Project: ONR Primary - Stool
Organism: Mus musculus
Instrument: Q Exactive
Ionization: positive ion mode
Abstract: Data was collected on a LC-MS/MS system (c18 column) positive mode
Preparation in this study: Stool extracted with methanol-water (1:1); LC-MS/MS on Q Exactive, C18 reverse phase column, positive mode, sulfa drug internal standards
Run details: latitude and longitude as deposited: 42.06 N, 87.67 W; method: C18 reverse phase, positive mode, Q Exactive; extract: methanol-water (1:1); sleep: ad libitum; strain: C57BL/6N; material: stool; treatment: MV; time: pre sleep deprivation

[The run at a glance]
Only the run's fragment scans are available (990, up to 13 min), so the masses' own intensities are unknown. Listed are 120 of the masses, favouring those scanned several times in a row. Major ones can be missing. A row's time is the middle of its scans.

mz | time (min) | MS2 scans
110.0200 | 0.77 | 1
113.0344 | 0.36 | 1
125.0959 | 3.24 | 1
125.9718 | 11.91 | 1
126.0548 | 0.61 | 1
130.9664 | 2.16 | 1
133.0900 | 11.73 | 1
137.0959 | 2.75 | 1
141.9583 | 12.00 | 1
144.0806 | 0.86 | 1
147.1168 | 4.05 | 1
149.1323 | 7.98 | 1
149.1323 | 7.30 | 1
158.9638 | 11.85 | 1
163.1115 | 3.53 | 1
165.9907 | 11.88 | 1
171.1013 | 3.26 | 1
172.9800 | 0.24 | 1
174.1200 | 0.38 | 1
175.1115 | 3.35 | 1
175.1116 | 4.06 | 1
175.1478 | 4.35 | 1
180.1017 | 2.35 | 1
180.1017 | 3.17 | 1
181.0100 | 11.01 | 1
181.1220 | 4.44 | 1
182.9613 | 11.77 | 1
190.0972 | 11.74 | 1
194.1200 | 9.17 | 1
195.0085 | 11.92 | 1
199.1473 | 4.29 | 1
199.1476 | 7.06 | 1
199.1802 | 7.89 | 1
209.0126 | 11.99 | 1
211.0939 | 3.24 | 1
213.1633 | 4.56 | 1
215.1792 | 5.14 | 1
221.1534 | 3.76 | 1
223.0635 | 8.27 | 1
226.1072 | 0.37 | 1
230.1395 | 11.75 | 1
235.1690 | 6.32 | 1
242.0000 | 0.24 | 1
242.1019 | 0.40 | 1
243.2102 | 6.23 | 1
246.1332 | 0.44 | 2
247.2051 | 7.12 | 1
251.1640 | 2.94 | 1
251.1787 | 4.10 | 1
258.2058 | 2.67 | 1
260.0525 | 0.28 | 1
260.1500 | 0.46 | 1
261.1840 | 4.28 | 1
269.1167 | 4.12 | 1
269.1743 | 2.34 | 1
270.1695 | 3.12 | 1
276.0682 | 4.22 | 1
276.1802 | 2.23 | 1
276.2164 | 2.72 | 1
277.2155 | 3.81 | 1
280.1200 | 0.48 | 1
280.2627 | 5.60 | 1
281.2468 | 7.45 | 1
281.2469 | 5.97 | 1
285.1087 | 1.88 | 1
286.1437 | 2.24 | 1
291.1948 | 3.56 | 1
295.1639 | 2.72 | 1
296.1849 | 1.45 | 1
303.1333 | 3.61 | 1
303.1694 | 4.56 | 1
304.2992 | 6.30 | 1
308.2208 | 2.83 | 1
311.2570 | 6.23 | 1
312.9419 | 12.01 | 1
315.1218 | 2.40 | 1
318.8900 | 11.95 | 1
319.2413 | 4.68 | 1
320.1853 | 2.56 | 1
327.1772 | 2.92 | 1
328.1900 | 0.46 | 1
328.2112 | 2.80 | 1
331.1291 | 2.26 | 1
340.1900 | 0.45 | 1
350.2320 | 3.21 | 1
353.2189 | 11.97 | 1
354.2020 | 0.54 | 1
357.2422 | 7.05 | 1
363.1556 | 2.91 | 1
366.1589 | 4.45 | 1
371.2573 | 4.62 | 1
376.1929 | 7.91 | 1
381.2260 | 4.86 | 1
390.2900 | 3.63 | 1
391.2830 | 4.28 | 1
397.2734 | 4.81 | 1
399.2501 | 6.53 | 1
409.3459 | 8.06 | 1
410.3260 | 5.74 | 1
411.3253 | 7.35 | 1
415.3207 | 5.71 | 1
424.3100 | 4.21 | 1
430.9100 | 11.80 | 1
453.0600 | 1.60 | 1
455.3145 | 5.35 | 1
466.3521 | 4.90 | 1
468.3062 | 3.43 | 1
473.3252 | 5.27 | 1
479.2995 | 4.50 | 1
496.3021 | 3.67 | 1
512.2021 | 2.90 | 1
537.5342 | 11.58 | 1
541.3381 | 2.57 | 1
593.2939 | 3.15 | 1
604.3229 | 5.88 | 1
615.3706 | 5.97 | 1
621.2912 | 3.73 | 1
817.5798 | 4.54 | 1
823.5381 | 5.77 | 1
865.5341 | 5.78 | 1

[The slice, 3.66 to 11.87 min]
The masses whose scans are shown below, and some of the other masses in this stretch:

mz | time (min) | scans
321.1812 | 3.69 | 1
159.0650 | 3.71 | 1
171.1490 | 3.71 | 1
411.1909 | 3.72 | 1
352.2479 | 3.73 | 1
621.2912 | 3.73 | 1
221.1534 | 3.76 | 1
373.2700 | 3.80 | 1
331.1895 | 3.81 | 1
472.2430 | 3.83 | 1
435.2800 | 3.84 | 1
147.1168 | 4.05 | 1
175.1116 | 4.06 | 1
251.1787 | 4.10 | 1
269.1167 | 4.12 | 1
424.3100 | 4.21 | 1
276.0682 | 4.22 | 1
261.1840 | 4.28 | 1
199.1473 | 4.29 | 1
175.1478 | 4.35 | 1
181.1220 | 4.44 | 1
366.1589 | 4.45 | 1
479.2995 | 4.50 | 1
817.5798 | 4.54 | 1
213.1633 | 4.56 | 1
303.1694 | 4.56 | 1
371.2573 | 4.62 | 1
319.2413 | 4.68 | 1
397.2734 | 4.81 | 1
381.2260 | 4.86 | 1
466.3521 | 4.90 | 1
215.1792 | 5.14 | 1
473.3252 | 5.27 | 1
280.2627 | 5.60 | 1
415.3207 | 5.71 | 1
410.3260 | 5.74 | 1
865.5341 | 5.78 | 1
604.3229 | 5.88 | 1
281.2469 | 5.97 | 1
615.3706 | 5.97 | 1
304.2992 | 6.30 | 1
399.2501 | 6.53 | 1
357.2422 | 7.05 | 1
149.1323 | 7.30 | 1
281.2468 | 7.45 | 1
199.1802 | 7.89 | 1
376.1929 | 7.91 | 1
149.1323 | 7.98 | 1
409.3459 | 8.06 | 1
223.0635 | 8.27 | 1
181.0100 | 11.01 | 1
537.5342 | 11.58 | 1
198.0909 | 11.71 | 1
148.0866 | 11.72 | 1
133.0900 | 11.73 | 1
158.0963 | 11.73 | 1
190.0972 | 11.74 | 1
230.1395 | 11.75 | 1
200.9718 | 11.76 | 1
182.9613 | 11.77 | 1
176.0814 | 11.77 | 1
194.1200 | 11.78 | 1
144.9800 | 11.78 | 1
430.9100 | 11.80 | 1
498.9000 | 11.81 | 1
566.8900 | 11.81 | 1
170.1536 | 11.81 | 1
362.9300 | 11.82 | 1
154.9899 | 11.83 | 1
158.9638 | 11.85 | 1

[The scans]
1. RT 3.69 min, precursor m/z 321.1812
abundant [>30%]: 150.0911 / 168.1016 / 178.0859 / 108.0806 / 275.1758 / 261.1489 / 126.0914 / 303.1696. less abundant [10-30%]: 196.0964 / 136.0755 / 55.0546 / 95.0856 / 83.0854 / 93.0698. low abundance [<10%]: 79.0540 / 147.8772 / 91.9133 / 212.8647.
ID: Likely formula C17H24N2O4 ([M+H]+, ion C17H25N2O4+). Confidence 0.89.
Peak formulas, by exact mass:
  303.1696 = C17H23N2O3+ loss of H2O
  275.1758 = C16H23N2O2+ loss of CH2O2
  261.1489 = C16H21O3+ loss of CH4N2O
  196.0964 = C10H14NO3+ loss of C7H11NO
  178.0859 = C10H12NO2+ loss of C7H13NO2
  168.1016 = C9H14NO2+ loss of C8H11NO2
  150.0911 = C9H12NO+ loss of C8H13NO3
  136.0755 = C8H10NO+ loss of C9H15NO3
  126.0914 = C7H12NO+ loss of C10H13NO3
  108.0806 = C7H10N+
  95.0856 = C7H11+
  93.0698 = C7H9+
  83.0854 = C6H11+
  79.0540 = C6H7+
  55.0546 = C4H7+

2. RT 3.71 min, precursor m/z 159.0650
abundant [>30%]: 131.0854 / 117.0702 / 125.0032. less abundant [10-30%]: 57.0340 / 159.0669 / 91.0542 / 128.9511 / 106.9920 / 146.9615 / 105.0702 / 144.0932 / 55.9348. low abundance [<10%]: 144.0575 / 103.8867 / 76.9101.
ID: Best ion formula, uncertain: C7H11O4+. A better scan would help confirm this.

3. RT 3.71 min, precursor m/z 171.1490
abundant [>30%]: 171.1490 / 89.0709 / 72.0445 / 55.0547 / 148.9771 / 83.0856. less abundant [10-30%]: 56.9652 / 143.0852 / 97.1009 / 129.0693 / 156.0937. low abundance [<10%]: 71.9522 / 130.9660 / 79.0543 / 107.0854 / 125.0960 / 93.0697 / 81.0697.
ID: Likely formula C9H18N2O ([M+H]+, ion C9H19N2O+). Confidence 0.85.
Ranked candidates for C9H18N2O [M+H]+:
  0.20 3-Cyclohexyl-1,1-dimethylurea, CN(C)C(=O)NC1CCCCC1
  0.80 not listed
Peak formulas, by exact mass:
  171.1490 = C9H19N2O+ (precursor)
  125.0960 = C8H13O+ loss of CH6N2
  107.0854 = C8H11+
  97.1009 = C7H13+ loss of C2H6N2O
  93.0697 = C7H9+
  89.0709 = C3H9N2O+ loss of C6H10
  83.0856 = C6H11+ loss of C3H8N2O
  81.0697 = C6H9+ loss of C3H10N2O
  79.0543 = C6H7+
  72.0445 = C3H6NO+ loss of C6H13N
  55.0547 = C4H7+ loss of C5H12N2O

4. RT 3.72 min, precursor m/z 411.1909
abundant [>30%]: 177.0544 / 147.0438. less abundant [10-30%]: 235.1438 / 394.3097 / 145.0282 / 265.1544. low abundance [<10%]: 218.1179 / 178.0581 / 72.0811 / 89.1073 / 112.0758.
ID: [M+H]+ of C23H26N2O5, probably COc1cc(C=CC(=O)NCCCCNC(=O)C=Cc2ccc(O)cc2)ccc1O. Confidence 0.72.
Ranked candidates for C23H26N2O5 [M+H]+:
  0.72 COc1cc(C=CC(=O)NCCCCNC(=O)C=Cc2ccc(O)cc2)ccc1O
  0.04 Coumaroyl feruloylputrescine, COc1cc(C=CC(=O)N(CCCCN)C(=O)C=Cc2ccc(O)cc2)ccc1O
  0.24 not listed
Peak formulas, by exact mass:
  265.1544 = C14H21N2O3+ loss of C9H6O2
  235.1438 = C13H19N2O2+ (piece *NCCCCNC(=O)C=Cc1ccc(O)cc1)
  218.1179 = C13H16NO2+ (piece *CCCCNC(=O)C=Cc1ccc(O)cc1)
  177.0544 = C10H9O3+ feruloyl acylium
  147.0438 = C9H7O2+ coumaroyl acylium
  145.0282 = C9H5O2+

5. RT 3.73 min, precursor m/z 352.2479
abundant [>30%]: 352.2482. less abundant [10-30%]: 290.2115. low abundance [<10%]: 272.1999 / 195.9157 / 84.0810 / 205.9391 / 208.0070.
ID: Best ion formula, uncertain: C20H34NO4+. Confidence 0.87.
Ranked candidates for C20H33NO4 [M+H]+:
  0.04 CCCC(=NOCC)C1=C(O)CC2(CCCCCCCCC2)OC1=O
  0.04 CCc1ccccc1OCCN1CCC(O)C(CO)(CCCOC)C1
  0.03 CCCCCC(O)C=CC1C(O)CC2N=C(CCCCC(=O)O)CC21
  0.89 not listed
Peak formulas, by exact mass:
  352.2482 = C20H34NO4+ (precursor)
  290.2115 = C18H28NO2+ loss of C2H6O2
  272.1999 = C18H26NO+
  84.0810 = C5H10N+

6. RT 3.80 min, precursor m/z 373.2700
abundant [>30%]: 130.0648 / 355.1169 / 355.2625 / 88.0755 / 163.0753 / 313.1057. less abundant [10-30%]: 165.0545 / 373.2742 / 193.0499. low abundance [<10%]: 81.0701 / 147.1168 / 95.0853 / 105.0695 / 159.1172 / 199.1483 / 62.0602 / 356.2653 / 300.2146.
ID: Low-mass fragments fit 159.1172 C12H15+, 147.1168 C11H15+, 130.0648 C9H8N+, 105.0695 C8H9+, 95.0853 C7H11+, 88.0755 C4H10NO+, 81.0701 C6H9+, 62.0602 C2H8NO+. Possible markers: 130.0648 (indole methylene).

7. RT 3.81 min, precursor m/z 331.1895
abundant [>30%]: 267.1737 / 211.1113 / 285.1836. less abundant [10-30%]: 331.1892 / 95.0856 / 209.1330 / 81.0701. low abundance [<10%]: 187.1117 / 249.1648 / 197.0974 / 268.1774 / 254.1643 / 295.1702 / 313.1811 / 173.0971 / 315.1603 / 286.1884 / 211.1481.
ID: [M+H]+ of C20H26O4; a weak lead is 15-Hydroxy-7-oxodehydroabietic acid, CC(C)(O)c1ccc2c(c1)C(=O)CC1C(C)(C(=O)O)CCCC21C or something close to it. Confidence 0.66.
Ranked candidates for C20H26O4 [M+H]+:
  0.24 15-Hydroxy-7-oxodehydroabietic acid, CC(C)(O)c1ccc2c(c1)C(=O)CC1C(C)(C(=O)O)CCCC21C
  0.12 C=C(CO)c1ccc2c(c1)C(O)CC1C(C)(C(=O)O)CCCC21C
  0.64 not listed
Peak formulas, by exact mass:
  331.1892 = C20H27O4+ (precursor)
  295.1702 = C20H23O2+ loss of 2 H2O
  285.1836 = C19H25O2+ loss of CH2O2
  267.1737 = C19H23O+ loss of CH2O2 + H2O
  211.1113 = C15H15O+ loss of C5H12O3
  209.1330 = C16H17+ loss of C4H10O4
  187.1117 = C13H15O+ loss of C7H12O3
  95.0856 = C7H11+
  81.0701 = C6H9+

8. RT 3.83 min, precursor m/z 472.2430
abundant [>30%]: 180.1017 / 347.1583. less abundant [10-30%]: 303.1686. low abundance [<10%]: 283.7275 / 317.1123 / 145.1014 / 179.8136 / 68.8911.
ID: Best ion formula, uncertain: C25H34N3O6+. Another ion of the same compound would help confirm this. Confidence 0.73.
Peak formulas, by exact mass:
  347.1583 = C18H23N2O5+ loss of C7H11NO
  317.1123 = C16H17N2O5+ loss of C9H17NO
  303.1686 = C17H23N2O3+ loss of C8H11NO3
  180.1017 = C10H14NO2+
  145.1014 = C11H13+

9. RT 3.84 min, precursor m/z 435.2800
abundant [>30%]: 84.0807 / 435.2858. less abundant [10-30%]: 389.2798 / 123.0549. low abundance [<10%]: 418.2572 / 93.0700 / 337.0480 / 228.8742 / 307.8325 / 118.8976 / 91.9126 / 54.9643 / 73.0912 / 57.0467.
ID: Formula candidates: C19H39N4O7+ 0.51. Under C19H39N4O7+: assigned product ions: 123.0549 C6H7N2O+, 93.0700 C7H9+, 84.0807 C5H10N+.

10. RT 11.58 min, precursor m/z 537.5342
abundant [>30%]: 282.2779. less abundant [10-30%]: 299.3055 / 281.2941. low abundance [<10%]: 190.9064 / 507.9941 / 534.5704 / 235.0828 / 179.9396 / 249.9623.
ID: Likely N-[2-(hexadecanoylamino)ethyl]hexadecanamide, CCCCCCCCCCCCCCCC(=O)NCCNC(=O)CCCCCCCCCCCCCCC or a close isomer (C34H68N2O2, [M+H]+). Confidence 0.70. Class: Fatty Acyls.
Peak formulas, by exact mass:
  299.3055 = C18H39N2O+
  282.2779 = C18H36NO+
  281.2941 = C18H37N2+

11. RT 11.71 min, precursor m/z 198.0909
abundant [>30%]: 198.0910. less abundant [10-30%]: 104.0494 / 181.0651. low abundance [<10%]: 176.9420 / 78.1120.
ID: Likely formula C13H11NO ([M+H]+, ion C13H12NO+). Confidence 0.89.
Ranked candidates for C13H11NO [M+H]+:
  0.06 phenyl benzenecarboximidate, N=C(Oc1ccccc1)c1ccccc1
  0.05 spiro[1H-pyridine-2,2'-chromene], C1=CNC2(C=C1)C=Cc1ccccc1O2
  0.04 2-phenylbenzamide, NC(=O)c1ccccc1-c1ccccc1
  0.85 not listed
Peak formulas, by exact mass:
  198.0910 = C13H12NO+ (precursor)
  181.0651 = C13H9O+ loss of NH3
  104.0494 = C7H6N+ loss of C6H6O

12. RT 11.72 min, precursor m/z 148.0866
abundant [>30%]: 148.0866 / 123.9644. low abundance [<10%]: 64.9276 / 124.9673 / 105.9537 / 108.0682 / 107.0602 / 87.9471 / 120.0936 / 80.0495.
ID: The ion is C8H10N3+. A better scan would help confirm this.

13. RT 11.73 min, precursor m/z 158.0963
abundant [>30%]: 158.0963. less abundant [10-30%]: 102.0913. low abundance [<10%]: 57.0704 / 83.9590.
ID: Reads as inorganic or metal-containing ion. A better scan would help confirm this. Confidence 0.77.

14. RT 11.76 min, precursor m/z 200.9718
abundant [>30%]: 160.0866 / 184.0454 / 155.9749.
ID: Reads as inorganic or metal-containing ion. A better scan would help confirm this. Confidence 0.78.

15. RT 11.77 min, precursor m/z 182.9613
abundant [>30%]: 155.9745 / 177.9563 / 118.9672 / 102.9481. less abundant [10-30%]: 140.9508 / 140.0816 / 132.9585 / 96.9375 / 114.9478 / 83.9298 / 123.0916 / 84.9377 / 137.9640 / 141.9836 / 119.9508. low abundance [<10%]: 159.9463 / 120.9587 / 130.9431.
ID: Reads as inorganic or metal-containing ion. Confidence 0.80.

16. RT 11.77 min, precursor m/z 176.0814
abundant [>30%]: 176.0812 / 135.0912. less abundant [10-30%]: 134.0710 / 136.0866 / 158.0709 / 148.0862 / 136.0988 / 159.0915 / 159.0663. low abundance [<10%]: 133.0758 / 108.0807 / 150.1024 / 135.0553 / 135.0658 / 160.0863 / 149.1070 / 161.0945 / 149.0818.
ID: The ion is C9H10N3O+. Confidence 0.92.
Peak formulas, by exact mass:
  176.0812 = C9H10N3O+ (precursor)
  158.0709 = C9H8N3+ loss of H2O
  148.0862 = C8H10N3+ loss of CO
  135.0553 = C7H7N2O+ loss of C2H3N
  134.0710 = C7H8N3+ loss of C2H2O
  133.0758 = C8H9N2+ loss of HNCO
  108.0807 = C7H10N+ loss of C2N2O

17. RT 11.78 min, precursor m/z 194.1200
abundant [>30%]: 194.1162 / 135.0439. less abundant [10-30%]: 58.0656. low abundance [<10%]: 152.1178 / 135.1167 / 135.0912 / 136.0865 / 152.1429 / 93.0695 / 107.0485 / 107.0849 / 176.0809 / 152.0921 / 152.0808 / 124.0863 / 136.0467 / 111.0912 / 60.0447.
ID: Best ion formula, uncertain: C11H16NO2+. Confidence 0.80.
Peak formulas, by exact mass:
  194.1162 = C11H16NO2+ (precursor)
  135.1167 = C10H15+ loss of CHNO2
  135.0439 = C8H7O2+ loss of C3H9N
  107.0849 = C8H11+ loss of C3H5NO2
  107.0485 = C7H7O+ loss of C4H9NO
  93.0695 = C7H9+ loss of C4H7NO2
  58.0656 = C3H8N+ loss of C8H8O2

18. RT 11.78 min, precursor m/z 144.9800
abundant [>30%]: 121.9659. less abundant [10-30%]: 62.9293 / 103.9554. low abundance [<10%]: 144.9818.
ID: Reads as inorganic or metal-containing ion. A better scan would help confirm this. Confidence 0.77.

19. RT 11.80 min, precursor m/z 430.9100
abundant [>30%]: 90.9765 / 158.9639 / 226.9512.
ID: Reads as salt cluster ion. Confidence 0.80.

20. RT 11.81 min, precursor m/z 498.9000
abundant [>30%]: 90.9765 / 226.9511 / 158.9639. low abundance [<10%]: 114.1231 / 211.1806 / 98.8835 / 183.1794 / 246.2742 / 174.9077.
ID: Reads as salt cluster ion. Confidence 0.96.

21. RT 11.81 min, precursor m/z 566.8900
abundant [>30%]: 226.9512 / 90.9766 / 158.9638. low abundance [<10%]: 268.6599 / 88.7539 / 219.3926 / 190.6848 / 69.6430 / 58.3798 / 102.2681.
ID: Reads as salt cluster ion. Confidence 0.80.

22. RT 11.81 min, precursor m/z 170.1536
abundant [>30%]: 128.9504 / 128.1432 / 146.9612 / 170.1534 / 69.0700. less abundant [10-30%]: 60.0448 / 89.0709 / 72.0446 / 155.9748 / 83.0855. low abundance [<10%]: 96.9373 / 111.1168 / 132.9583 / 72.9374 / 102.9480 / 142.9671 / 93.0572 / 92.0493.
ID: Best ion formula, uncertain: C10H20NO+.

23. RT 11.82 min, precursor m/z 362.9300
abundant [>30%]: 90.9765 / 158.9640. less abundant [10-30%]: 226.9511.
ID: Reads as salt cluster ion. Confidence 0.97.

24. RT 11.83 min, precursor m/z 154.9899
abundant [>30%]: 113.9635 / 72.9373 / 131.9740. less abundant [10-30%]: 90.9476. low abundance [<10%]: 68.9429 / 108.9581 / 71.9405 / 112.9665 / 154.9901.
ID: Reads as inorganic or metal-containing ion. Confidence 0.80.

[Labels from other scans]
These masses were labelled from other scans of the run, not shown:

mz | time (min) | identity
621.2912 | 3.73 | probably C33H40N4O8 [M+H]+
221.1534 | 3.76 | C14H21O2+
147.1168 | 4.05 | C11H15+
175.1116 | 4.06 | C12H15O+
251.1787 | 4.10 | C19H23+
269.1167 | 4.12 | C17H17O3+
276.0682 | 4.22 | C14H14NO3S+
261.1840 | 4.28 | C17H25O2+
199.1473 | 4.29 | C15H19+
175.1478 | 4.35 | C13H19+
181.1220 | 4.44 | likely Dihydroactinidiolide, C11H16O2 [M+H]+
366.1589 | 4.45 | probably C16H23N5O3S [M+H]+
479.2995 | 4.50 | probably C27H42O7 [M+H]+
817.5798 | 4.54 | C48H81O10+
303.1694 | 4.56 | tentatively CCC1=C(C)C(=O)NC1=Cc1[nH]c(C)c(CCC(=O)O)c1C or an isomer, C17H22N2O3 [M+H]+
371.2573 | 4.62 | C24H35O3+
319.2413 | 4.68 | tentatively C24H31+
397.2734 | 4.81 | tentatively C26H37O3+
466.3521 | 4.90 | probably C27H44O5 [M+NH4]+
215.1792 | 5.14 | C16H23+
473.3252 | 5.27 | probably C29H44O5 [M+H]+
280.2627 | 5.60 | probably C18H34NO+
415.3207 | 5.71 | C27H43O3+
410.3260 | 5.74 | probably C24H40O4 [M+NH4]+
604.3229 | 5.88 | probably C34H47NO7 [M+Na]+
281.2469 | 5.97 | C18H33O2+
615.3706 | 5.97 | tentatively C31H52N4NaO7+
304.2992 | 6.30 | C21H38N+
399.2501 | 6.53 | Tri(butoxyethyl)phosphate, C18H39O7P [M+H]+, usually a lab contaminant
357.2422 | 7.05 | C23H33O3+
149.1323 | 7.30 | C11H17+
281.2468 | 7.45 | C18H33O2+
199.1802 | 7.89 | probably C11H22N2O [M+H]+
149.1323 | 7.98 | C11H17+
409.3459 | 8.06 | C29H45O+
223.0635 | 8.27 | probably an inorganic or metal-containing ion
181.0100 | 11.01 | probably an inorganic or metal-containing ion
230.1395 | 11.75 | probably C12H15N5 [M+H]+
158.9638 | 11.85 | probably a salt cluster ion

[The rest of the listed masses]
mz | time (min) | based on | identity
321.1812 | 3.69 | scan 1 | probably C17H24N2O4 [M+H]+
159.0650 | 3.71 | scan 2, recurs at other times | tentatively C7H11O4+ (perhaps background, or a peak's tail)
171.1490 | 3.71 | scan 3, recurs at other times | probably C9H18N2O [M+H]+ (perhaps background, or a peak's tail)
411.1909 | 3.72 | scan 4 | likely COc1cc(C=CC(=O)NCCCCNC(=O)C=Cc2ccc(O)cc2)ccc1O, C23H26N2O5 [M+H]+
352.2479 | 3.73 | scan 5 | tentatively C20H34NO4+
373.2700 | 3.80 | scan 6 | unknown
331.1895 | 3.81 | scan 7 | tentatively 15-Hydroxy-7-oxodehydroabietic acid or an isomer, C20H26O4 [M+H]+
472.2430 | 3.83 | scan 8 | tentatively C25H34N3O6+
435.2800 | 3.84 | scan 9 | unknown
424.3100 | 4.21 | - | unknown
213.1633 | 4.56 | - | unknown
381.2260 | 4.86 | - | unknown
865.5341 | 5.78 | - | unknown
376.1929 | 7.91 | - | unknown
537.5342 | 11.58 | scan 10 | likely N-[2-(hexadecanoylamino)ethyl]hexadecanamide or an isomer, C34H68N2O2 [M+H]+, usually a lab contaminant
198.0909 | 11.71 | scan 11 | probably C13H11NO [M+H]+
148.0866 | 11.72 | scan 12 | probably C8H10N3+
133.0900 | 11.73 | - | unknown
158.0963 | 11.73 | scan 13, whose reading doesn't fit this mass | unknown
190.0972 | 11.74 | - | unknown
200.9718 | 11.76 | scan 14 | probably an inorganic or metal-containing ion
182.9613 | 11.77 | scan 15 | probably an inorganic or metal-containing ion
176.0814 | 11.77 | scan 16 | C9H10N3O+
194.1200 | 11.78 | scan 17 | tentatively C11H16NO2+
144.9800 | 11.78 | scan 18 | probably an inorganic or metal-containing ion
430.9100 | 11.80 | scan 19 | probably a salt cluster ion
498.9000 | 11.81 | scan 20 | probably a salt cluster ion
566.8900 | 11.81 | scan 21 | probably a salt cluster ion
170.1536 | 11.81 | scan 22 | tentatively C10H20NO+
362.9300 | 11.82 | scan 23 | probably a salt cluster ion
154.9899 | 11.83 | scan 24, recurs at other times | probably an inorganic or metal-containing ion (perhaps background, or a peak's tail)